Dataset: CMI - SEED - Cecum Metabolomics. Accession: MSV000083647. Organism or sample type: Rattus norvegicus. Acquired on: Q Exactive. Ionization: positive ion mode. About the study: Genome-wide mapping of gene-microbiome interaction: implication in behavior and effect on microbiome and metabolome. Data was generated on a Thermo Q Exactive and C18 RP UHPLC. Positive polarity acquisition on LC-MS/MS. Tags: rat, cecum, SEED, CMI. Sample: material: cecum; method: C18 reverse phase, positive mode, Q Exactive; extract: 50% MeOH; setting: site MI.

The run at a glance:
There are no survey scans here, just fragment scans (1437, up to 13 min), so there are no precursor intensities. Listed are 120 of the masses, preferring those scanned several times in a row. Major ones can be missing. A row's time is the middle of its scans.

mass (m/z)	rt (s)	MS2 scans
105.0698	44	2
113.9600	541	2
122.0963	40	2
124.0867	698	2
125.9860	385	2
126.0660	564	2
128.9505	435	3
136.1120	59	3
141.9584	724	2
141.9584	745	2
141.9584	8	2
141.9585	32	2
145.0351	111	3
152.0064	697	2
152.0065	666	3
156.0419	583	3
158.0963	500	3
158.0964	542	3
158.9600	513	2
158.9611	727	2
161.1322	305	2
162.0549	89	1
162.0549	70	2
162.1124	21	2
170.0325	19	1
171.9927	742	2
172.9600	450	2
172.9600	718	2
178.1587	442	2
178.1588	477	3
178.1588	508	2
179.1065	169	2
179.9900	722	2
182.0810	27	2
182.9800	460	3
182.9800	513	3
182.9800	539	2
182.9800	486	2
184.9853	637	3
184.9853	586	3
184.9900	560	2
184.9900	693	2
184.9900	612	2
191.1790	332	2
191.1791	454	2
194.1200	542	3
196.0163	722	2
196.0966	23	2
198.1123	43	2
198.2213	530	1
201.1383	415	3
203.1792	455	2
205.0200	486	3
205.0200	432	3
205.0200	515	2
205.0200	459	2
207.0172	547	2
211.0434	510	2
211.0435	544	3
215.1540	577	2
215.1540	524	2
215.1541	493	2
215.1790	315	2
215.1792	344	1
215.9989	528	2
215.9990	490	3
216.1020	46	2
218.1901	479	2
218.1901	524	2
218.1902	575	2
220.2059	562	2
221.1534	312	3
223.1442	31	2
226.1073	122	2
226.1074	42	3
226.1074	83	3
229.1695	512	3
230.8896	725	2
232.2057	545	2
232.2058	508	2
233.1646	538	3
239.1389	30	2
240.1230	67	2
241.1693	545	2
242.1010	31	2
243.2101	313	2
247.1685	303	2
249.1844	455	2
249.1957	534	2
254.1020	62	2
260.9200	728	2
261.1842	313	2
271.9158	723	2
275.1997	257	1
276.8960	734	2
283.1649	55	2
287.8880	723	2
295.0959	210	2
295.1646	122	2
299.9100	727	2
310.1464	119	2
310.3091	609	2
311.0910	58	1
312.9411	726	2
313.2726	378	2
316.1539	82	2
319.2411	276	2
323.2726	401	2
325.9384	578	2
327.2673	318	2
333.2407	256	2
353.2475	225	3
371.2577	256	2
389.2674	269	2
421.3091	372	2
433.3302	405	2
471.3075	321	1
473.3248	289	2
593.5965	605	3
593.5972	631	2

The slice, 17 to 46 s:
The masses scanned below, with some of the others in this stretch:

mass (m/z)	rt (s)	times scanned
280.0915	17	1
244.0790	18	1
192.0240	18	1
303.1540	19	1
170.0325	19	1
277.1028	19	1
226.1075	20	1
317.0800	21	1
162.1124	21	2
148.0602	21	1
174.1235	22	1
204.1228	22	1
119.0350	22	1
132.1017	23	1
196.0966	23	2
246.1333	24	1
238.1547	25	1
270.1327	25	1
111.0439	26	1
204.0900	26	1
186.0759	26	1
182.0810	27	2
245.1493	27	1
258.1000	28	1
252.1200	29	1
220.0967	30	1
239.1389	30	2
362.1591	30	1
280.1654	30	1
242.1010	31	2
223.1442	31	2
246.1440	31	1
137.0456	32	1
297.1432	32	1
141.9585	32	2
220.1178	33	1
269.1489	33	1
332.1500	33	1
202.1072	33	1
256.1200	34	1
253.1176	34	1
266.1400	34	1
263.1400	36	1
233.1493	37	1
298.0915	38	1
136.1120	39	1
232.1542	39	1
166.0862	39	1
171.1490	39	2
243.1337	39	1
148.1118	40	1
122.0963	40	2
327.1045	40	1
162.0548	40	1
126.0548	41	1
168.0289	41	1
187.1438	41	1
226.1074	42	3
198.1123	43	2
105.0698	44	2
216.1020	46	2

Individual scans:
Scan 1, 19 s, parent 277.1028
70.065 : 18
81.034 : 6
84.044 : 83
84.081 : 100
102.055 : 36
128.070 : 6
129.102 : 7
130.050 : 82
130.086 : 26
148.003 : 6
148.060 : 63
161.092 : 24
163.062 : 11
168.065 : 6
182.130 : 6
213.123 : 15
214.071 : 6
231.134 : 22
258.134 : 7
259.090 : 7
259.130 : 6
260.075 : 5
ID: [M+H]+ of C10H16N2O7; best candidate, uncertain: .gamma.-Glutamyl-L-glutamic Acid, NC(CCC(=O)NC(CCC(=O)O)C(=O)O)C(=O)O. Class: Carboxylic acids and derivatives.
Assigned peaks: m/z 70.065 C4H8N+; m/z 81.034 C5H5O+; m/z 84.044 C4H6NO+; m/z 84.081 C5H10N+; m/z 102.055 C4H8NO2+; m/z 128.070 C6H10NO2+; m/z 129.102 C6H13N2O+; m/z 130.050 C5H8NO3+; m/z 130.086 C6H12NO2+; m/z 148.060 C5H10NO4+; m/z 161.092 C6H13N2O3+; m/z 163.062 C9H9NO2+•; m/z 168.065 C8H10NO3+; m/z 214.071 C9H12NO5+ (loss of CH5NO2); m/z 260.075 C10H14NO7+ (loss of NH3)
Chance of each structure for C10H16N2O7 [M+H]+: 54% .gamma.-Glutamyl-L-glutamic Acid, NC(CCC(=O)NC(CCC(=O)O)C(=O)O)C(=O)O; 9% Glu-glu, NC(CCC(=O)O)C(=O)NC(CCC(=O)O)C(=O)O; 37% not listed

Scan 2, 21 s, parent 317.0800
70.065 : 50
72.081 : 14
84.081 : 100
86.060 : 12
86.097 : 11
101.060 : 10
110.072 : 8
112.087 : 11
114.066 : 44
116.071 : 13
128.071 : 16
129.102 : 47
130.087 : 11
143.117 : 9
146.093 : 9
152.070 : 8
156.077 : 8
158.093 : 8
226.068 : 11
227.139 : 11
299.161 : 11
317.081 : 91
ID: Fragments with one fitting formula: 152.070 C8H10NO2+, 130.087 C6H12NO2+, 129.102 C6H13N2O+, 128.071 C6H10NO2+, 116.071 C5H10NO2+, 114.066 C4H8N3O+, 112.087 C5H10N3+, 101.060 C5H9O2+, 86.097 C5H12N+, 86.060 C4H8NO+, 84.081 C5H10N+, 72.081 C4H10N+, 70.065 C4H8N+. No confident formula. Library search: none.

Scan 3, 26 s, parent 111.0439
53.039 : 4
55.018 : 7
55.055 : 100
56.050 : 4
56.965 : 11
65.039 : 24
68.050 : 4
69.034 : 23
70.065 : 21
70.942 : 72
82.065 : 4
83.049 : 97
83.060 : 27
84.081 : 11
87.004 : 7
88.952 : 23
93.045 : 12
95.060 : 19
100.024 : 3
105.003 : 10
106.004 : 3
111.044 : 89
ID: Neutral losses: CO to 83.049, C2H2O to 69.034, CH2O2 to 65.039. Fragments with one fitting formula: 83.049 C5H7O+, 69.034 C4H5O+, 65.039 C5H5+, 55.055 C4H7+, 55.018 C3H3O+. No confident formula. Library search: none.

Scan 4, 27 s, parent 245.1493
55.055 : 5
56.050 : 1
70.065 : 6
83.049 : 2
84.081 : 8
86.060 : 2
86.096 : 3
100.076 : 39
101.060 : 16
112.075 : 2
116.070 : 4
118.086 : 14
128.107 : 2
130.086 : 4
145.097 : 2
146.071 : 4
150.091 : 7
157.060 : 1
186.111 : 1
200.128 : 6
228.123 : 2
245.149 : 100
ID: Ion formula C11H21N2O4+; adduct and structure open.
Assigned peaks: m/z 55.055 C4H7+; m/z 70.065 C4H8N+; m/z 83.049 C5H7O+; m/z 84.081 C5H10N+; m/z 86.060 C4H8NO+; m/z 86.096 C5H12N+; m/z 100.076 C5H10NO+; m/z 101.060 C5H9O2+; m/z 112.075 C6H10NO+; m/z 116.070 C5H10NO2+; m/z 118.086 C5H12NO2+; m/z 128.107 C7H14NO+; m/z 130.086 C6H12NO2+; m/z 145.097 C6H13N2O2+; m/z 150.091 C9H12NO+; m/z 200.128 C10H18NO3+ (loss of CH3NO); m/z 228.123 C11H18NO4+ (loss of NH3); m/z 245.149 C11H21N2O4+ (precursor)

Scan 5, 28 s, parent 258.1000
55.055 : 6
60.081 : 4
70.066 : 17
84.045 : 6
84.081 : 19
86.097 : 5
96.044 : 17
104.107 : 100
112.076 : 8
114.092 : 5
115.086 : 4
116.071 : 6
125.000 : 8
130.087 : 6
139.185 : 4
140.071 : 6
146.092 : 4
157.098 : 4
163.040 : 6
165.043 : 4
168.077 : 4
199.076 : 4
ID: Fragments with one fitting formula: 140.071 C7H10NO2+, 116.071 C5H10NO2+, 112.076 C6H10NO+, 104.107 C5H14NO+, 96.044 C5H6NO+, 86.097 C5H12N+, 84.081 C5H10N+, 84.045 C4H6NO+, 70.066 C4H8N+, 55.055 C4H7+. Ranked ion formulas (unconfirmed): C11H17ClN3O2+, score 0.20. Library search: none.

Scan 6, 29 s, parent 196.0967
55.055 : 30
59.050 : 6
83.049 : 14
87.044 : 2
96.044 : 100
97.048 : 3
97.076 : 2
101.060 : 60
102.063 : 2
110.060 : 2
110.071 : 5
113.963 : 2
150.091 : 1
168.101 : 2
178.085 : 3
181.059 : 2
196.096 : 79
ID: Ion formula C10H14NO3+; adduct and structure open.
Assigned peaks: m/z 55.055 C4H7+; m/z 59.050 C3H7O+; m/z 83.049 C5H7O+; m/z 96.044 C5H6NO+; m/z 101.060 C5H9O2+ (loss of C5H5NO); m/z 196.096 C10H14NO3+ (precursor)
Chance of each structure for C10H13NO3 [M+H]+: 14% 5-(4-oxo-1-pyridinyl)pentanoic acid, O=C(O)CCCCn1ccc(=O)cc1; 3% O=C([O-])CCCC[n+]1cccc(O)c1 (in silico); 83% not listed

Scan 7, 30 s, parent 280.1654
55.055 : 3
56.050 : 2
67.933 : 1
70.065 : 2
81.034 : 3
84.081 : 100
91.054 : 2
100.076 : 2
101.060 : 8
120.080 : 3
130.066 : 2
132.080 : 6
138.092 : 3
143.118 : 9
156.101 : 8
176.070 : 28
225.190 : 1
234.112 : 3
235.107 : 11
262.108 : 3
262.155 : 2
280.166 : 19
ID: Ion formula C14H22N3O3+; adduct and structure open.
Assigned peaks: m/z 84.081 C5H10N+; m/z 101.060 C5H9O2+; m/z 132.080 C9H10N+; m/z 143.118 C7H15N2O+; m/z 156.101 C8H14NO2+; m/z 176.070 C10H10NO2+; m/z 235.107 C12H15N2O3+ (loss of C2H7N); m/z 280.166 C14H22N3O3+ (precursor)

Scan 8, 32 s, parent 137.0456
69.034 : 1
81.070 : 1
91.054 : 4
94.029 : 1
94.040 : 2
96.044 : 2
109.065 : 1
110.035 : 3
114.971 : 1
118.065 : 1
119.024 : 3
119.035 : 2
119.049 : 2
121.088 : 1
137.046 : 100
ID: Ion formula C5H5N4O+; adduct and structure open.

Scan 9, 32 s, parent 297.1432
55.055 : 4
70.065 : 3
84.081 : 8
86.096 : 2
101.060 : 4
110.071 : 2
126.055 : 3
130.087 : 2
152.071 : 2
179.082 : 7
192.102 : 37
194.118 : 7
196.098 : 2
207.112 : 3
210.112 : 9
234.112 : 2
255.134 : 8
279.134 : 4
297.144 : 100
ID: Ion C14H21N2O5+, likely [M+H]+ of C14H20N2O5; structure open. This scan alone may not settle the call.
Assigned peaks: m/z 55.055 C4H7+; m/z 70.065 C4H8N+; m/z 84.081 C5H10N+; m/z 86.096 C5H12N+; m/z 101.060 C5H9O2+; m/z 126.055 C6H8NO2+; m/z 130.087 C6H12NO2+; m/z 179.082 C9H11N2O2+; m/z 192.102 C11H14NO2+; m/z 194.118 C11H16NO2+; m/z 207.112 C11H15N2O2+ (loss of C3H6O3); m/z 210.112 C11H16NO3+ (loss of C3H5NO2); m/z 234.112 C13H16NO3+ (loss of CH5NO2); m/z 255.134 C12H19N2O4+ (loss of C2H2O); m/z 279.134 C14H19N2O4+ (loss of H2O); m/z 297.144 C14H21N2O5+ (precursor)
Chance of each structure for C14H20N2O5 [M+H]+: 6% CC(=O)NC(CCCCn1cc(O)c(=O)cc1C)C(=O)O (in silico); 4% CC(=O)NC(CCCCn1ccc(=O)c(O)c1C)C(=O)O (in silico); 3% CC(=O)NC(CCCCNCC(=O)c1ccco1)C(=O)O (in silico); 87% not listed

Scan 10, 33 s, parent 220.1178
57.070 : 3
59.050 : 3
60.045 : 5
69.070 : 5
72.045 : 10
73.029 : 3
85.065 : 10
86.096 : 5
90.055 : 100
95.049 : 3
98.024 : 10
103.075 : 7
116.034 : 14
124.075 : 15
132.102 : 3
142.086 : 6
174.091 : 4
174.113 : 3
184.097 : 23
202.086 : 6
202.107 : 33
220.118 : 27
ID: [M+H]+ of pantothenic acid (C9H17NO5); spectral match. CC(C)(CO)C(O)C(=O)NCCC(=O)O A positional isomer or stereoisomer could give the same spectrum.
Assigned peaks: m/z 57.070 C4H9+; m/z 59.050 C3H7O+; m/z 69.070 C5H9+; m/z 72.045 C3H6NO+; m/z 73.029 C3H5O2+; m/z 85.065 C5H9O+; m/z 86.096 C5H12N+; m/z 90.055 C3H8NO2+; m/z 95.049 C6H7O+; m/z 98.024 C4H4NO2+; m/z 103.075 C5H11O2+ (*C(O)C(C)(C)CO); m/z 116.034 C4H6NO3+ (*C(=O)NCCC(=O)O); m/z 124.075 C7H10NO+; m/z 142.086 C7H12NO2+ (loss of C2H6O3); m/z 174.113 C8H16NO3+ (loss of CH2O2); m/z 184.097 C9H14NO3+ (loss of 2 H2O); m/z 202.107 C9H16NO4+ (loss of H2O); m/z 220.118 C9H18NO5+ (precursor)

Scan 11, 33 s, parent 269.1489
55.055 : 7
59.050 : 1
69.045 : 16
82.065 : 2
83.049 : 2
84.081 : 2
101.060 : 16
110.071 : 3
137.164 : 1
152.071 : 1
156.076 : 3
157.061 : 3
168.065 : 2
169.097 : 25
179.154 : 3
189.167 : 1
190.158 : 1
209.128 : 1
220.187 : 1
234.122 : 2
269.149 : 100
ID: Best ion formula, uncertain: C13H21N2O4+. This ion alone may not settle the call.
Assigned peaks: m/z 55.055 C4H7+; m/z 59.050 C3H7O+; m/z 69.045 C3H5N2+; m/z 82.065 C5H8N+; m/z 83.049 C5H7O+; m/z 84.081 C5H10N+; m/z 101.060 C5H9O2+; m/z 152.071 C8H10NO2+; m/z 157.061 C6H9N2O3+; m/z 168.065 C8H10NO3+; m/z 169.097 C8H13N2O2+; m/z 179.154 C11H19N2+ (loss of C2H2O4); m/z 209.128 C11H17N2O2+ (loss of C2H4O2); m/z 269.149 C13H21N2O4+ (precursor)

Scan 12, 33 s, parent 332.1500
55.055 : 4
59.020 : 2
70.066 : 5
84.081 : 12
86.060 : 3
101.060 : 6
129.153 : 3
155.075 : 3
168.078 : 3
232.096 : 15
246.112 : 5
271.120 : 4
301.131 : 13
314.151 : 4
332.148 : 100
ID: Best ion formula, uncertain: C18H22NO5+. This scan alone may not settle the call.
Assigned peaks: m/z 55.055 C4H7+; m/z 70.066 C4H8N+; m/z 84.081 C5H10N+; m/z 86.060 C4H8NO+; m/z 101.060 C5H9O2+; m/z 168.078 C9H12O3+•; m/z 232.096 C13H14NO3+; m/z 246.112 C14H16NO3+ (loss of C4H6O2); m/z 271.120 C16H17NO3+•; m/z 301.131 C17H19NO4+•; m/z 332.148 C18H22NO5+ (precursor)
Chance of each structure for C18H21NO5 [M+H]+: 22% Undulatine, COc1c2c(cc3c1OCO3)C13CCN(C2)C1CC(OC)C1OC13; 4% COc1c2c(cc3c1C14CCN(C3)C1CC(OC)C1OC14)OCO2; 74% not listed

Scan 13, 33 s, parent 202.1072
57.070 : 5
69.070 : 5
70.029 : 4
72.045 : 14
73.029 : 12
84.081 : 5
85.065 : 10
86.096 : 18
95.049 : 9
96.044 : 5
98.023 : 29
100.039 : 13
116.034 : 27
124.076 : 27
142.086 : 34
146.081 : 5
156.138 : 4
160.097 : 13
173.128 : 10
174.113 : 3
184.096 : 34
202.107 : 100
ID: Appears at about the same time as scan 10, and the two masses fit one molecule, C9H17NO5, as [M+H]+ there and [M+H-H2O]+ here. That would make the ion C9H16NO4+.
Assigned peaks: m/z 57.070 C4H9+; m/z 69.070 C5H9+; m/z 70.029 C3H4NO+; m/z 72.045 C3H6NO+; m/z 73.029 C3H5O2+; m/z 84.081 C5H10N+; m/z 85.065 C5H9O+; m/z 86.096 C5H12N+; m/z 95.049 C6H7O+; m/z 96.044 C5H6NO+; m/z 98.023 C4H4NO2+; m/z 100.039 C4H6NO2+; m/z 116.034 C4H6NO3+ (loss of C5H10O); m/z 124.076 C7H10NO+ (loss of C2H6O3); m/z 142.086 C7H12NO2+ (loss of C2H4O2); m/z 146.081 C6H12NO3+ (loss of C3H4O); m/z 160.097 C7H14NO3+ (loss of C2H2O); m/z 174.113 C8H16NO3+ (loss of CO); m/z 184.096 C9H14NO3+ (loss of H2O); m/z 202.107 C9H16NO4+ (precursor)

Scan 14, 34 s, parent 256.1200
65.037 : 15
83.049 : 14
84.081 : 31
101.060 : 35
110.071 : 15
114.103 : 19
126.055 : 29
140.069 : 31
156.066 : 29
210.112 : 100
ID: Fragments with one fitting formula: 156.066 C7H10NO3+, 126.055 C6H8NO2+, 114.103 C5H12N3+, 110.071 C5H8N3+, 84.081 C5H10N+, 83.049 C5H7O+. No confident formula. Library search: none.

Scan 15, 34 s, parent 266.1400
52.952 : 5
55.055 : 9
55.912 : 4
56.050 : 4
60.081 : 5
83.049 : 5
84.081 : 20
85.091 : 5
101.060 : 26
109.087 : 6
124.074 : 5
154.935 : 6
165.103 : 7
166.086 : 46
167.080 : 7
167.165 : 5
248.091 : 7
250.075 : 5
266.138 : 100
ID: Best ion formula, uncertain: C15H16N5+. This scan alone may not settle the call.

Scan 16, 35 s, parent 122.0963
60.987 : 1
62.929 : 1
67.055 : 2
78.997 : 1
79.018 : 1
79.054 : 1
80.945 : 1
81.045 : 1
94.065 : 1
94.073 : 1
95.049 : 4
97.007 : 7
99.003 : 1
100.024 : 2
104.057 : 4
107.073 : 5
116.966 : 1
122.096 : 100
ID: Best ion formula, uncertain: C8H12N+.

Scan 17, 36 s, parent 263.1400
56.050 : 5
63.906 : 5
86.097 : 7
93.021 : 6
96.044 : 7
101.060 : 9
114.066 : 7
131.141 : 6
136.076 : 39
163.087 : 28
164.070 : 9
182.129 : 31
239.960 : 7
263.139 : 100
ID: Best ion formula, uncertain: C14H19N2O3+. This scan alone may not settle the call.
Assigned peaks: m/z 56.050 C3H6N+; m/z 86.097 C5H12N+; m/z 93.021 C5H3NO+•; m/z 96.044 C5H6NO+; m/z 101.060 C5H9O2+; m/z 136.076 C8H10NO+; m/z 163.087 C9H11N2O+; m/z 164.070 C9H10NO2+ (loss of C5H9NO); m/z 263.139 C14H19N2O3+ (precursor)

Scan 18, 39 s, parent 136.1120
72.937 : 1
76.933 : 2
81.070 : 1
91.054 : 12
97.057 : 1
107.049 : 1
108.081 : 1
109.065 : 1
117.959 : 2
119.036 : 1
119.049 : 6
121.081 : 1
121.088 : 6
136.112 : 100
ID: Ion formula C9H14N+; adduct and structure open.
Assigned peaks: m/z 81.070 C6H9+ (loss of C3H5N); m/z 91.054 C7H7+ (loss of C2H7N); m/z 108.081 C7H10N+ (loss of C2H4); m/z 121.088 C8H11N+•; m/z 136.112 C9H14N+ (precursor)

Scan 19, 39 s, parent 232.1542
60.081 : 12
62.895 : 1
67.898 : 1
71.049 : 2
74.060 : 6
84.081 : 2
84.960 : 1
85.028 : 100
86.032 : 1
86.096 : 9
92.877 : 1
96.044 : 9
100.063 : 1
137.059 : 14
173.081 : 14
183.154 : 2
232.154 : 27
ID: [M+H]+ of CAR 4:0, C11H21NO4 (rule-based lipid annotation).
Assigned peaks: m/z 60.081 C3H10N+; m/z 74.060 C3H8NO+; m/z 85.028 C4H5O2+; m/z 86.096 C5H12N+; m/z 96.044 C5H6NO+; m/z 137.059 C8H9O2+; m/z 173.081 C8H13O4+ (loss of C3H9N); m/z 232.154 C11H22NO4+ (precursor)

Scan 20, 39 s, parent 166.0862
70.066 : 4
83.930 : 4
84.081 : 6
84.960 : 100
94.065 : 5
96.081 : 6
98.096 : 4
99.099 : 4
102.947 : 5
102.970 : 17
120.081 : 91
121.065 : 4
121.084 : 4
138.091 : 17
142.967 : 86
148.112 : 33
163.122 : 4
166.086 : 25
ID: Ion formula C9H12NO2+; adduct and structure open. Some main peaks are unassigned, so the spectrum may be mixed.

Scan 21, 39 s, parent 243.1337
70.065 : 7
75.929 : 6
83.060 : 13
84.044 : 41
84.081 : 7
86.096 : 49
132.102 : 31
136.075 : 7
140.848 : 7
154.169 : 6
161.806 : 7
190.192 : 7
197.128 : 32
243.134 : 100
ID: Ion formula C11H19N2O4+; adduct and structure open. Class: Carboxylic acids and derivatives.
Assigned peaks: m/z 70.065 C4H8N+; m/z 83.060 C4H7N2+; m/z 84.044 C4H6NO+; m/z 84.081 C5H10N+; m/z 86.096 C5H12N+; m/z 132.102 C6H14NO2+; m/z 136.075 C8H10NO+; m/z 197.128 C10H17N2O2+ (loss of CH2O2); m/z 243.134 C11H19N2O4+ (precursor)

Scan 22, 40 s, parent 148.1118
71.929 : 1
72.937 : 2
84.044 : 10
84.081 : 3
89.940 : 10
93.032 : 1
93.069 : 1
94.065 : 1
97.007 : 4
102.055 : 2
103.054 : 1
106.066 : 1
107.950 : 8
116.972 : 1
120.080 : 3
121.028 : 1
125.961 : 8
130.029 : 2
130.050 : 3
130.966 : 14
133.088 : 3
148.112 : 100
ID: Best ion formula, uncertain: C10H14N+. This ion alone may not settle the call.

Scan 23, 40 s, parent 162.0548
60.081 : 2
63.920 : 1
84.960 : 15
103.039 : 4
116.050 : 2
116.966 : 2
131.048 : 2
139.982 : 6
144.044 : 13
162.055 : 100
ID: Ion formula C9H8NO2+; adduct and structure open.

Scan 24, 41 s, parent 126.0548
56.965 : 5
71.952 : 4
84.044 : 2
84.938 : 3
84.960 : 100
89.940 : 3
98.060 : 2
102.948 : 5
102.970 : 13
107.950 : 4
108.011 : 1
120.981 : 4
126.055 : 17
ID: Ion formula C6H8NO2+; adduct and structure open. This scan alone may not settle the call. Some main peaks are unassigned, so the spectrum may be mixed.

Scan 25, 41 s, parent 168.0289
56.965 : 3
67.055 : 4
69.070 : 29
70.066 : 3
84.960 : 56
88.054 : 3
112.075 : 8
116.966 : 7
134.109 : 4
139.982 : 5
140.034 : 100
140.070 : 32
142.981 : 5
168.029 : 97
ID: Ion formula C7H6NO4+; adduct and structure open. This scan alone may not settle the call.

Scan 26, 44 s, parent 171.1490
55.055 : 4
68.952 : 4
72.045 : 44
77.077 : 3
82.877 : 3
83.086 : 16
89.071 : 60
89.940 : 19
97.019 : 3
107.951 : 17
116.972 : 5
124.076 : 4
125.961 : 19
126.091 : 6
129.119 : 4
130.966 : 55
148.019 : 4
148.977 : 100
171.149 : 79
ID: Best ion formula, uncertain: C9H19N2O+.

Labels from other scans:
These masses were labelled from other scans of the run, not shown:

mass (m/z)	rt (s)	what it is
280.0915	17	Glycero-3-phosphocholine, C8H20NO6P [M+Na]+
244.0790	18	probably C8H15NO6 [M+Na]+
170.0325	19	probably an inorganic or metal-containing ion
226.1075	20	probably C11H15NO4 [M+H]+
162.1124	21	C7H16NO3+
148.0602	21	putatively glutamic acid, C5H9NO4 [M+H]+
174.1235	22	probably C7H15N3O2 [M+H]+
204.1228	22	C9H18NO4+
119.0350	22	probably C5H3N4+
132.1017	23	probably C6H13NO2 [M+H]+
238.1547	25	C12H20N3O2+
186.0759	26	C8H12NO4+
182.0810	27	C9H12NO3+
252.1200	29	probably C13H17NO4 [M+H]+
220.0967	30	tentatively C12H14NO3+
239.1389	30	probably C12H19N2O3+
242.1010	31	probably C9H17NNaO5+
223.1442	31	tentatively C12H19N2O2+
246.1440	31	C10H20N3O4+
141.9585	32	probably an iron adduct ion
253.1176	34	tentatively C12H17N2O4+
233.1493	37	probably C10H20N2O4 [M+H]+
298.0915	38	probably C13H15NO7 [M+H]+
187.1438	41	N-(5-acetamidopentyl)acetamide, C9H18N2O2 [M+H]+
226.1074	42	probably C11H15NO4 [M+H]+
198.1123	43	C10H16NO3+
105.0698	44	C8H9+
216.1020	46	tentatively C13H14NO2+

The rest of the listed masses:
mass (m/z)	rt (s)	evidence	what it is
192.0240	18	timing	probably [M+2Na-H]+ of the molecule that gives 148.0602 (putatively glutamic acid)
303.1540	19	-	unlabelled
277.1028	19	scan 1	tentatively .gamma.-Glutamyl-L-glutamic Acid, C10H16N2O7 [M+H]+
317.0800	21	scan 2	unlabelled
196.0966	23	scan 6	C10H14NO3+
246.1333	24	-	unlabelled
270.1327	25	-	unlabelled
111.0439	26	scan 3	unlabelled
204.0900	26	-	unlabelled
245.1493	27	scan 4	C11H21N2O4+
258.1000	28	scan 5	unlabelled
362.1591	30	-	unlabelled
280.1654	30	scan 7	C14H22N3O3+
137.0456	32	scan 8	probably C5H5N4O+
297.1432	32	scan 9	probably C14H20N2O5 [M+H]+
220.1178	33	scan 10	putatively pantothenic acid, C9H17NO5 [M+H]+
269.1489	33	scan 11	tentatively C13H21N2O4+
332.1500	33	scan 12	tentatively C18H22NO5+
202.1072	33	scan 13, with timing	probably [M+H-H2O]+ of the molecule that gives 220.1178 (putatively pantothenic acid)
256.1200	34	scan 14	unlabelled
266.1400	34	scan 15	tentatively C15H16N5+
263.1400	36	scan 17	tentatively C14H19N2O3+
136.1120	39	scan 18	C9H14N+
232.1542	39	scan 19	CAR 4:0, C11H21NO4 [M+H]+
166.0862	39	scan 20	probably C9H12NO2+ (the spectrum may be mixed)
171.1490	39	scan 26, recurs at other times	tentatively C9H19N2O+ (perhaps background, or a peak's tail)
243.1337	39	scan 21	C11H19N2O4+
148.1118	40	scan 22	tentatively C10H14N+
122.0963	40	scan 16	tentatively C8H12N+
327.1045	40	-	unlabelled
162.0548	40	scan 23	probably C9H8NO2+
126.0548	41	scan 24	probably C6H8NO2+ (the spectrum may be mixed)
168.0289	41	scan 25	probably C7H6NO4+

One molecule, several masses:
- At 21 s, 2 masses probably come from one molecule, putatively glutamic acid (C5H9NO4): 148.0602 [M+H]+ and 192.0240 [M+2Na-H]+.
- At 33 s, 2 masses probably come from one molecule, putatively pantothenic acid (C9H17NO5): 220.1178 [M+H]+ and 202.1072 [M+H-H2O]+.